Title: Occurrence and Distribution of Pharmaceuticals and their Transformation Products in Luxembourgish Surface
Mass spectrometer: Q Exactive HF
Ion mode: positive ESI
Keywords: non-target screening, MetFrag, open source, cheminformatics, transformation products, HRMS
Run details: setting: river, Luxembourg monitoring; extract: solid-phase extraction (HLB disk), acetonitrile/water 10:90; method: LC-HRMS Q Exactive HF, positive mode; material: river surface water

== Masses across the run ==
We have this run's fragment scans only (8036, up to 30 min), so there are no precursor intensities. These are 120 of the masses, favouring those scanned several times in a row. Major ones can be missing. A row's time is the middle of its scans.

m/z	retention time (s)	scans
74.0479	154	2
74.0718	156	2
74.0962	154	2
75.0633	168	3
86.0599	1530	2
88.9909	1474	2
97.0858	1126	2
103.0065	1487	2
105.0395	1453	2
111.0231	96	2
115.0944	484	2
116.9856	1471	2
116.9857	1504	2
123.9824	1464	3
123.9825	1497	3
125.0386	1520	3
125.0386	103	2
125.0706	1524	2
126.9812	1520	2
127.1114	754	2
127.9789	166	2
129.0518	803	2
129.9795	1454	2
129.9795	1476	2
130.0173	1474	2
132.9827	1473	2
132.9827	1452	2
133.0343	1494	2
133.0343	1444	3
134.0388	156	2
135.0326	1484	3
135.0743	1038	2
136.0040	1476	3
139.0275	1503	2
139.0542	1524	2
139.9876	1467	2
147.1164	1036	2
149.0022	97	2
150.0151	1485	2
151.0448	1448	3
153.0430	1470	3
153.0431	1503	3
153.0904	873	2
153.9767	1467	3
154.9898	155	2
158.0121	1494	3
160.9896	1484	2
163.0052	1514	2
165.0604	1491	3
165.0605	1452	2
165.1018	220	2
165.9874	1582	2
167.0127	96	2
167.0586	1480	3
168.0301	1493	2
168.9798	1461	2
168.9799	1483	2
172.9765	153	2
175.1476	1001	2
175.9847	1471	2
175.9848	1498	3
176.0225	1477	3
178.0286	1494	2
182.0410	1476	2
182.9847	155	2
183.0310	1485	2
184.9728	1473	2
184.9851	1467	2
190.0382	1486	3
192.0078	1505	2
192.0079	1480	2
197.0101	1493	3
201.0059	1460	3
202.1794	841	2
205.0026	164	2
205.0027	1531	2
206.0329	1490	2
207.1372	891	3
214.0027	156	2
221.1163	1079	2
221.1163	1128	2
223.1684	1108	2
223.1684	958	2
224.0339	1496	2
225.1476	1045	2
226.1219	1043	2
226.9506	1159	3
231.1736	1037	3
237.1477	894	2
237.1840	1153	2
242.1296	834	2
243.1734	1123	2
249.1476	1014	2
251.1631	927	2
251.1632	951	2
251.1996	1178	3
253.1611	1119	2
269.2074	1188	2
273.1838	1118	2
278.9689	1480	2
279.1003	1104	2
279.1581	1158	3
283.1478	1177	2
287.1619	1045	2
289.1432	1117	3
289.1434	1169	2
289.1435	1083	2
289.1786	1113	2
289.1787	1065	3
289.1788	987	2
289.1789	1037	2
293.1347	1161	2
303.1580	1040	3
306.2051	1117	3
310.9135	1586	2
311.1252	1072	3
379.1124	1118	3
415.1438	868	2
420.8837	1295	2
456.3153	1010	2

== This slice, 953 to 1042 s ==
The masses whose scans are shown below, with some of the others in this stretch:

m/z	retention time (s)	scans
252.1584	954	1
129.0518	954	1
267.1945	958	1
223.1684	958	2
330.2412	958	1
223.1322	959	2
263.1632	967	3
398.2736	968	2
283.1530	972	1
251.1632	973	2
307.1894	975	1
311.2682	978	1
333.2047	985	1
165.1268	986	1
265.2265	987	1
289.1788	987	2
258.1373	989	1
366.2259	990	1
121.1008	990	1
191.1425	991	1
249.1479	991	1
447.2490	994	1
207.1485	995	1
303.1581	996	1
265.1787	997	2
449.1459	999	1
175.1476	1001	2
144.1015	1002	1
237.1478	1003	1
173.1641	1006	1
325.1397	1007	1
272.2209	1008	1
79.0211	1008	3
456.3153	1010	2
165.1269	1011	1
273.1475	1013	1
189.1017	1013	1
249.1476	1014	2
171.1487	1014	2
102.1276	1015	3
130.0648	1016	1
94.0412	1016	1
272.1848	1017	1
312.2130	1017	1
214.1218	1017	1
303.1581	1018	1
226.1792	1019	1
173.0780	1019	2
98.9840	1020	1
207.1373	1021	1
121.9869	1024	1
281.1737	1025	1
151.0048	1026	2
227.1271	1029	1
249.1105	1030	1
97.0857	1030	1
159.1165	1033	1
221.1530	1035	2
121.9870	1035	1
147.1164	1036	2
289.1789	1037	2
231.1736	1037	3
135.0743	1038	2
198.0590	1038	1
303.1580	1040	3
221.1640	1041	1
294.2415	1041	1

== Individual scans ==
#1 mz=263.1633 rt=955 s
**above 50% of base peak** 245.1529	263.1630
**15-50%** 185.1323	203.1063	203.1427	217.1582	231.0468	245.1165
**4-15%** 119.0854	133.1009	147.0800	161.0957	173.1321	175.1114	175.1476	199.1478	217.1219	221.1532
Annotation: Composition C16H23O3+; not identified further. (p = 1.00).
Peak formulas, by exact mass:
- 263.1630 C16H23O3+ precursor
- 245.1529 C16H21O2+ loss of H2O
- 221.1532 C14H21O2+ loss of C2H2O
- 217.1582 C15H21O+ loss of CH2O2
- 217.1219 C14H17O2+ loss of C2H6O
- 203.1427 C14H19O+ loss of C2H4O2
- 203.1063 C13H15O2+ loss of C3H8O
- 199.1478 C15H19+ loss of CH2O2 + H2O
- 185.1323 C14H17+ loss of C2H6O3
- 175.1476 C13H19+ loss of C3H4O3
- 175.1114 C12H15O+ loss of C4H8O2
- 173.1321 C13H17+ loss of C3H6O3
- 161.0957 C11H13O+ loss of C5H10O2
- 147.0800 C10H11O+ loss of C6H12O2
- 133.1009 C10H13+ loss of C6H10O3
- 119.0854 C9H11+ loss of C7H12O3

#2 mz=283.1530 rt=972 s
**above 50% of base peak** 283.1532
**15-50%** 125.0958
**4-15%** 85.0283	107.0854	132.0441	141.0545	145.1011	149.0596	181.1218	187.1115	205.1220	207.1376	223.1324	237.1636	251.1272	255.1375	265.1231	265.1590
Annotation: Ion C15H23O5+, likely [M+H]+ of C15H22O5; structure open. (p = 0.93).
Peak formulas, by exact mass:
- 283.1532 C15H23O5+ precursor
- 251.1272 C14H19O4+ loss of CH4O
- 223.1324 C13H19O3+ loss of C2H4O2
- 207.1376 C13H19O2+ loss of C2H4O3
- 205.1220 C13H17O2+ loss of C2H6O3
- 187.1115 C13H15O+
- 181.1218 C11H17O2+ loss of C4H6O3
- 149.0596 C9H9O2+ loss of C6H14O3
- 145.1011 C11H13+ loss of C4H10O5
- 141.0545 C7H9O3+ loss of C8H14O2
- 125.0958 C8H13O+ loss of C7H10O4
- 107.0854 C8H11+ loss of C7H12O5
- 85.0283 C4H5O2+ loss of C11H18O3

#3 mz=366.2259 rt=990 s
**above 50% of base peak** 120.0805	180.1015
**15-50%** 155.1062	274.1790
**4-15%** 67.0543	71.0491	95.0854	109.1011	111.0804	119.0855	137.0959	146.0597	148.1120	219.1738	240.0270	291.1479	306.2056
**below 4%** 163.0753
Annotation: Best ion formula, uncertain: C20H32NO5+. (p = 0.51).
Peak formulas, by exact mass:
- 306.2056 C18H28NO3+ loss of C2H4O2
- 274.1790 C17H24NO2+ loss of C3H8O3
- 219.1738 C15H23O+ loss of C5H9NO4
- 180.1015 C10H14NO2+ loss of C10H18O3
- 155.1062 C9H15O2+
- 148.1120 C10H14N+
- 146.0597 C9H8NO+
- 137.0959 C9H13O+
- 120.0805 C8H10N+
- 119.0855 C9H11+
- 111.0804 C7H11O+
- 109.1011 C8H13+
- 95.0854 C7H11+
- 71.0491 C4H7O+
- 67.0543 C5H7+

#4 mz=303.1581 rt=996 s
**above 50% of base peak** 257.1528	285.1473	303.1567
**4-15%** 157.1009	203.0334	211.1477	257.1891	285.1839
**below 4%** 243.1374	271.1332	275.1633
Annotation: Level 3: related to the [M+H]+ ion of 8,9-epoxy-14-oxo-germacra-1,10E,4,5Z,7,11-trienolide, C=C1C(=O)OC2C=C(C)CCC=C(C=O)C3OC3C12, with +C3H6 (+42.0470 Da). Ion C18H23O4+, neutral C18H22O4. The scaffold is a hypothesis.
Peak formulas, by exact mass:
- 303.1567 C18H23O4+ precursor
- 285.1473 C18H21O3+ loss of H2O
- 275.1633 C17H23O3+ loss of CO
- 257.1528 C17H21O2+ loss of CH2O2
- 211.1477 C16H19+ loss of C2H4O4

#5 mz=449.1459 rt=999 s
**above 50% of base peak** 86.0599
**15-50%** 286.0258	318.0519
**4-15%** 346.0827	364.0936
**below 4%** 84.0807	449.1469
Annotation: Ion C22H26ClN2O6+, likely [M+H]+ of C22H25ClN2O6; structure open. (p = 0.97).
Peak formulas, by exact mass:
- 449.1469 C22H26ClN2O6+ precursor
- 364.0936 C18H19ClNO5+ loss of C4H7NO
- 346.0827 C18H17ClNO4+ loss of C4H9NO2
- 318.0519 C16H13ClNO4+ loss of C6H13NO2
- 286.0258 C15H9ClNO3+ loss of C7H17NO3
- 86.0599 C4H8NO+
Structure candidates for C22H25ClN2O6 [M+H]+, most likely first:
- CCOC(=O)c1c(COCCNC(C)=O)nc(C)c(C(=O)OC)c1-c1ccccc1Cl (in silico): 0.20
- not listed: 0.80

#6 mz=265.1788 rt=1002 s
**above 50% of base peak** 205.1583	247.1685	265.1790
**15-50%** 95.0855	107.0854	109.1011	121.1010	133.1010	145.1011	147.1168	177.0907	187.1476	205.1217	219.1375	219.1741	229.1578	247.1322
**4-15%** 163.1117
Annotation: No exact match. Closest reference: Damsin, C=C1C(=O)OC2C1CCC(C)C1CCC(=O)C12C ([M+H]+ 249.1485), shifted by +16.0313 (+CH4). Formula C16H24O3, [M+H]+. The scaffold is a hypothesis.
Peak formulas, by exact mass:
- 265.1790 C16H25O3+ precursor
- 247.1685 C16H23O2+ loss of H2O
- 229.1578 C16H21O+ loss of 2 H2O
- 219.1741 C15H23O+ loss of CH2O2
- 205.1583 C14H21O+ loss of C2H4O2
- 205.1217 C13H17O2+ loss of C3H8O
- 187.1476 C14H19+ loss of C2H6O3
- 177.0907 C11H13O2+ loss of C5H12O
- 163.1117 C11H15O+ loss of C5H10O2
- 147.1168 C11H15+ loss of C5H10O3
- 145.1011 C11H13+ loss of C5H12O3
- 133.1010 C10H13+ loss of C6H12O3
- 121.1010 C9H13+ loss of C7H12O3
- 109.1011 C8H13+ loss of C8H12O3
- 107.0854 C8H11+ loss of C8H14O3
- 95.0855 C7H11+ loss of C9H14O3

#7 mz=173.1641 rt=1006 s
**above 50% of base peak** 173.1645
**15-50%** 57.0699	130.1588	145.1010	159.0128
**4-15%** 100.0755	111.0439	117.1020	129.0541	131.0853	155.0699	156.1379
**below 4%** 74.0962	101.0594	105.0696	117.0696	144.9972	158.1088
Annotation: Ion C9H21N2O+, likely [M+H]+ of C9H20N2O; structure open. (p = 0.99).
Peak formulas, by exact mass:
- 173.1645 C9H21N2O+ precursor
- 156.1379 C9H18NO+ loss of NH3
- 130.1588 C8H20N+ loss of HNCO
- 117.1020 C5H13N2O+ loss of C4H8
- 100.0755 C5H10NO+ loss of C4H11N
- 74.0962 C4H12N+ loss of C5H9NO
- 57.0699 C4H9+ loss of C5H12N2O
Structure candidates for C9H20N2O [M+H]+, most likely first:
- 1,1-dibutylurea, CCCCN(CCCC)C(N)=O: 0.21
- not listed: 0.79

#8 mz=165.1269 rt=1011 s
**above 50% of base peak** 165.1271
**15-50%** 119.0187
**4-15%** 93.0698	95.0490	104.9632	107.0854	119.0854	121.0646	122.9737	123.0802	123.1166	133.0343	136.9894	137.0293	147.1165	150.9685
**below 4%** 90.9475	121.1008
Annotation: Composition C11H17O+; not identified further.

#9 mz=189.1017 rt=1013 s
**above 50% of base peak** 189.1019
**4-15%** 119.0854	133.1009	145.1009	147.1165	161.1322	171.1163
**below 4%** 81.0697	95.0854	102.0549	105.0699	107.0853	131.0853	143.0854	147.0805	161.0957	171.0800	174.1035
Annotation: Best ion formula, uncertain: C11H13N2O+.

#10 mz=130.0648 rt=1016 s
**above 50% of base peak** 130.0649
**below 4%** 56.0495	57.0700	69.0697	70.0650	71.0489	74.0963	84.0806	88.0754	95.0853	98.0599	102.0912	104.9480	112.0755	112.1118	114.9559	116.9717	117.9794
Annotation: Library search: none. Formula: undetermined.

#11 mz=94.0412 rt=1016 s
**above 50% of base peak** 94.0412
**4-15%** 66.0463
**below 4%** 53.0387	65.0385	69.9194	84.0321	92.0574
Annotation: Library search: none. Formula: undetermined. Losses from the precursor: CO to 66.0463. Small ions: 65.0385 C5H5+, 53.0387 C4H5+.

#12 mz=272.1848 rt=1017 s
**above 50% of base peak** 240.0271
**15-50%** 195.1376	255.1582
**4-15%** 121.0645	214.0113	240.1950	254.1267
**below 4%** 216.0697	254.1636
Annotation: Best ion formula, uncertain: C14H26NO4+. This ion alone may not settle the call.

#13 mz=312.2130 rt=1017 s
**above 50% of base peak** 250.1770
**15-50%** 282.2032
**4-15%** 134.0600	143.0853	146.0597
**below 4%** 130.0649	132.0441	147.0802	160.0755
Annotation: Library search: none. Formula: undetermined. Losses from the precursor: CH2O to 282.2032.

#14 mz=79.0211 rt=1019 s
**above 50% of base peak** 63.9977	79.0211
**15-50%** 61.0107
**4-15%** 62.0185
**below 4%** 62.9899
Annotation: Best structure, with high confidence: Dimethyl sulfoxide, C[S+](C)[O-] (C2H6OS, [M+H]+). (p = 0.90).
Peak formulas, by exact mass:
- 79.0211 C2H7OS+ precursor
- 61.0107 C2H5S+ loss of H2O
Structure candidates for C2H6OS [M+H]+, most likely first:
- Dimethyl sulfoxide, C[S+](C)[O-]: 0.90
- not listed: 0.10

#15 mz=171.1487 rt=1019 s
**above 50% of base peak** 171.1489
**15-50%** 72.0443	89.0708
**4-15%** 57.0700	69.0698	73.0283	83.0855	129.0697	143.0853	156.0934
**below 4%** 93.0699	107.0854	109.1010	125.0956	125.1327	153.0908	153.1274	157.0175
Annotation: [M+H]+ of C9H18N2O; a weak lead is 3-Cyclohexyl-1,1-dimethylurea, CN(C)C(=O)NC1CCCCC1 or something close to it. (p = 0.52).
Peak formulas, by exact mass:
- 171.1489 C9H19N2O+ precursor
- 125.0956 C8H13O+ loss of CH6N2
- 109.1010 C8H13+ loss of CH6N2O
- 107.0854 C8H11+
- 89.0708 C3H9N2O+ loss of C6H10
- 83.0855 C6H11+ loss of C3H8N2O
- 72.0443 C3H6NO+ loss of C6H13N
- 69.0698 C5H9+ loss of C4H10N2O
- 57.0700 C4H9+ loss of C5H10N2O
Structure candidates for C9H18N2O [M+H]+, most likely first:
- 3-Cyclohexyl-1,1-dimethylurea, CN(C)C(=O)NC1CCCCC1: 0.32
- not listed: 0.68

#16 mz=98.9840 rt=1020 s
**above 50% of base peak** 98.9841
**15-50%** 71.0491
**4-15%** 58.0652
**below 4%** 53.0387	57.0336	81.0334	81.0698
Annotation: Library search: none. Formula: undetermined.

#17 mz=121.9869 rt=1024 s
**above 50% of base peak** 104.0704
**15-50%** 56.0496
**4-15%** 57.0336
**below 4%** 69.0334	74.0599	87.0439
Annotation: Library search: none. Formula: undetermined.

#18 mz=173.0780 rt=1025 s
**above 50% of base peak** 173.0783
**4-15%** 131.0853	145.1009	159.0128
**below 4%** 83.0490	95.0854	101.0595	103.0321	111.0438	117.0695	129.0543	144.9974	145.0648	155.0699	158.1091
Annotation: Best ion formula, uncertain: C6H14NaO4+. This ion alone may not settle the call.

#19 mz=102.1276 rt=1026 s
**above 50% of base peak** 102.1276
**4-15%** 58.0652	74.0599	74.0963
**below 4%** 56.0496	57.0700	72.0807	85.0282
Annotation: [M+H]+ of C6H15N; best candidate, uncertain: Triethylamine, CCN(CC)CC. (p = 0.55). Class: Organonitrogen compounds.
Peak formulas, by exact mass:
- 102.1276 C6H16N+ precursor
- 74.0963 C4H12N+ loss of C2H4
- 72.0807 C4H10N+ loss of C2H6
- 58.0652 C3H8N+ loss of C3H8
- 57.0700 C4H9+ loss of C2H7N
Structure candidates for C6H15N [M+H]+, most likely first:
- Triethylamine, CCN(CC)CC: 0.55
- not listed: 0.45

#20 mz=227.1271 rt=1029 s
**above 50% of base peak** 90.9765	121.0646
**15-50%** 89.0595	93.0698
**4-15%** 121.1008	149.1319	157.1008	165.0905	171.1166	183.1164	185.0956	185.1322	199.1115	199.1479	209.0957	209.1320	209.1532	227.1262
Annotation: [M+H]+ of C12H18O4; best candidate, uncertain: 2-[2-(2-phenoxyethoxy)ethoxy]ethanol, OCCOCCOCCOc1ccccc1. (p = 0.62).
Peak formulas, by exact mass:
- 227.1262 C12H19O4+ precursor
- 165.0905 C10H13O2+ loss of C2H6O2
- 149.1319 C11H17+ loss of CH2O4
- 121.1008 C9H13+ loss of C3H6O4
- 121.0646 C8H9O+ loss of C4H10O3
- 93.0698 C7H9+ loss of C5H10O4
- 89.0595 C4H9O2+ loss of C8H10O2
Structure candidates for C12H18O4 [M+H]+, most likely first:
- 2-[2-(2-phenoxyethoxy)ethoxy]ethanol, OCCOCCOCCOc1ccccc1: 0.62
- not listed: 0.38

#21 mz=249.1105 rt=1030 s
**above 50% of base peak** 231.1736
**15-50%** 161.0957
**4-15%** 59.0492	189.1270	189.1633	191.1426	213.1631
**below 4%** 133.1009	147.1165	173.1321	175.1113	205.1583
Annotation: Best ion formula, uncertain: C14H17O4+. This ion alone may not settle the call. Much of the strong signal is not assigned to this ion.

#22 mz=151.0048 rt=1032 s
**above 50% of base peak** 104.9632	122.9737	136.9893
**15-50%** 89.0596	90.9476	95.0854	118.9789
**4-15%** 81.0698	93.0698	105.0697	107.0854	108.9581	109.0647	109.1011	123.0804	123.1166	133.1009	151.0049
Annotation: Reads as inorganic or metal-containing ion. (p = 0.80)

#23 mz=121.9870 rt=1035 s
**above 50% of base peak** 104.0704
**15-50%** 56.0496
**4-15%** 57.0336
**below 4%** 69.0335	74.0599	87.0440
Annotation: Reads as inorganic or metal-containing ion. This scan alone may not settle the call. (p = 0.76)

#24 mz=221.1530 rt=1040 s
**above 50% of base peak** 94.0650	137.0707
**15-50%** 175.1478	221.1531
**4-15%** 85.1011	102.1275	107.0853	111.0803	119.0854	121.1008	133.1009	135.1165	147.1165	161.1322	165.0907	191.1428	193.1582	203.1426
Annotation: Composition C14H21O2+; not identified further.

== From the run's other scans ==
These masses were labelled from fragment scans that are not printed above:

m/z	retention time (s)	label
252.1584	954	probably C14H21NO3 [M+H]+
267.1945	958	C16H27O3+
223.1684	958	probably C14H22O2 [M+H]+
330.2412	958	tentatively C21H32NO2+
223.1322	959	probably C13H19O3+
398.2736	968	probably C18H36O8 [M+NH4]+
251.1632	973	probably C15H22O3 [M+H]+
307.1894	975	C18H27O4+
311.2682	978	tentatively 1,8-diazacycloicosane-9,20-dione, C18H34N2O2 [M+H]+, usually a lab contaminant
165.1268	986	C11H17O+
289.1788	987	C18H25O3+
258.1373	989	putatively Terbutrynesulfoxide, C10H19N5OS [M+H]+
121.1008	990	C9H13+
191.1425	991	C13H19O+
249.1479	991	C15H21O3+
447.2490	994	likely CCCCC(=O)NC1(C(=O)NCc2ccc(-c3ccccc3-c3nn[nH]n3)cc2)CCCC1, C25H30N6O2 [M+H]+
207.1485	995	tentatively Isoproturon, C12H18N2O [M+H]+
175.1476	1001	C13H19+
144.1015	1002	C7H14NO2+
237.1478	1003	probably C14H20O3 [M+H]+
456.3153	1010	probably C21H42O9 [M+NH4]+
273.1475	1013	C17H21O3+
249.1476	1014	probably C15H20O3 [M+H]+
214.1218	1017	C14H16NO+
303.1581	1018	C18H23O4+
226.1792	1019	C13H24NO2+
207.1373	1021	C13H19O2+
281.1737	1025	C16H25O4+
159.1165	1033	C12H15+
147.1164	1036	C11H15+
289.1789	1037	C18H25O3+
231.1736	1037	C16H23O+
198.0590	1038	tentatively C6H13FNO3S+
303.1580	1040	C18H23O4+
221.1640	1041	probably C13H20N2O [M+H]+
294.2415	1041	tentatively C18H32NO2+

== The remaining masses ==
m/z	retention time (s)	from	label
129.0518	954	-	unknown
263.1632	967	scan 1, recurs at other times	C16H23O3+ (perhaps background, or a peak's tail)
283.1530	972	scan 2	probably C15H22O5 [M+H]+
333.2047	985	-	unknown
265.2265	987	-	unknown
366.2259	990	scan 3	tentatively C20H32NO5+
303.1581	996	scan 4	probably C18H22O4 [M+H]+
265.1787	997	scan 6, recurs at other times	probably C16H24O3 [M+H]+ (perhaps background, or a peak's tail)
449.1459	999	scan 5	probably C22H25ClN2O6 [M+H]+
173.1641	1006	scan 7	probably C9H20N2O [M+H]+
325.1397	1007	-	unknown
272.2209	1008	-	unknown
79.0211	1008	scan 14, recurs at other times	Dimethyl sulfoxide, C2H6OS [M+H]+, usually a lab contaminant (perhaps background, or a peak's tail)
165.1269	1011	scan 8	probably C11H17O+
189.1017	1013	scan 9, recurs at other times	tentatively C11H13N2O+ (perhaps background, or a peak's tail)
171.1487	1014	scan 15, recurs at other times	tentatively 3-Cyclohexyl-1,1-dimethylurea or an isomer, C9H18N2O [M+H]+ (perhaps background, or a peak's tail)
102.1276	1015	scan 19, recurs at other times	tentatively Triethylamine, C6H15N [M+H]+, usually a lab contaminant (perhaps background, or a peak's tail)
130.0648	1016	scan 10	unknown
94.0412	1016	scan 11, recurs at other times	unknown (perhaps background, or a peak's tail)
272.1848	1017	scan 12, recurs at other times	tentatively C14H26NO4+ (perhaps background, or a peak's tail)
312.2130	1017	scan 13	unknown
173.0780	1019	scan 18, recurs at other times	tentatively C6H14NaO4+ (perhaps background, or a peak's tail)
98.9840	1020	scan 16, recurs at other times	unknown (perhaps background, or a peak's tail)
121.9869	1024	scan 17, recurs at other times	unknown (perhaps background, or a peak's tail)
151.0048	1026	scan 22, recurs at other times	probably an inorganic or metal-containing ion (perhaps background, or a peak's tail)
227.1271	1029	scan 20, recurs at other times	tentatively 2-[2-(2-phenoxyethoxy)ethoxy]ethanol, C12H18O4 [M+H]+, usually a lab contaminant (perhaps background, or a peak's tail)
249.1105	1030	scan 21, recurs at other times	tentatively C14H17O4+ (the spectrum may be mixed) (perhaps background, or a peak's tail)
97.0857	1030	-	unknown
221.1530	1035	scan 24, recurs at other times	probably C14H21O2+ (perhaps background, or a peak's tail)
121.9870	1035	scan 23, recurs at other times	probably an inorganic or metal-containing ion (perhaps background, or a peak's tail)
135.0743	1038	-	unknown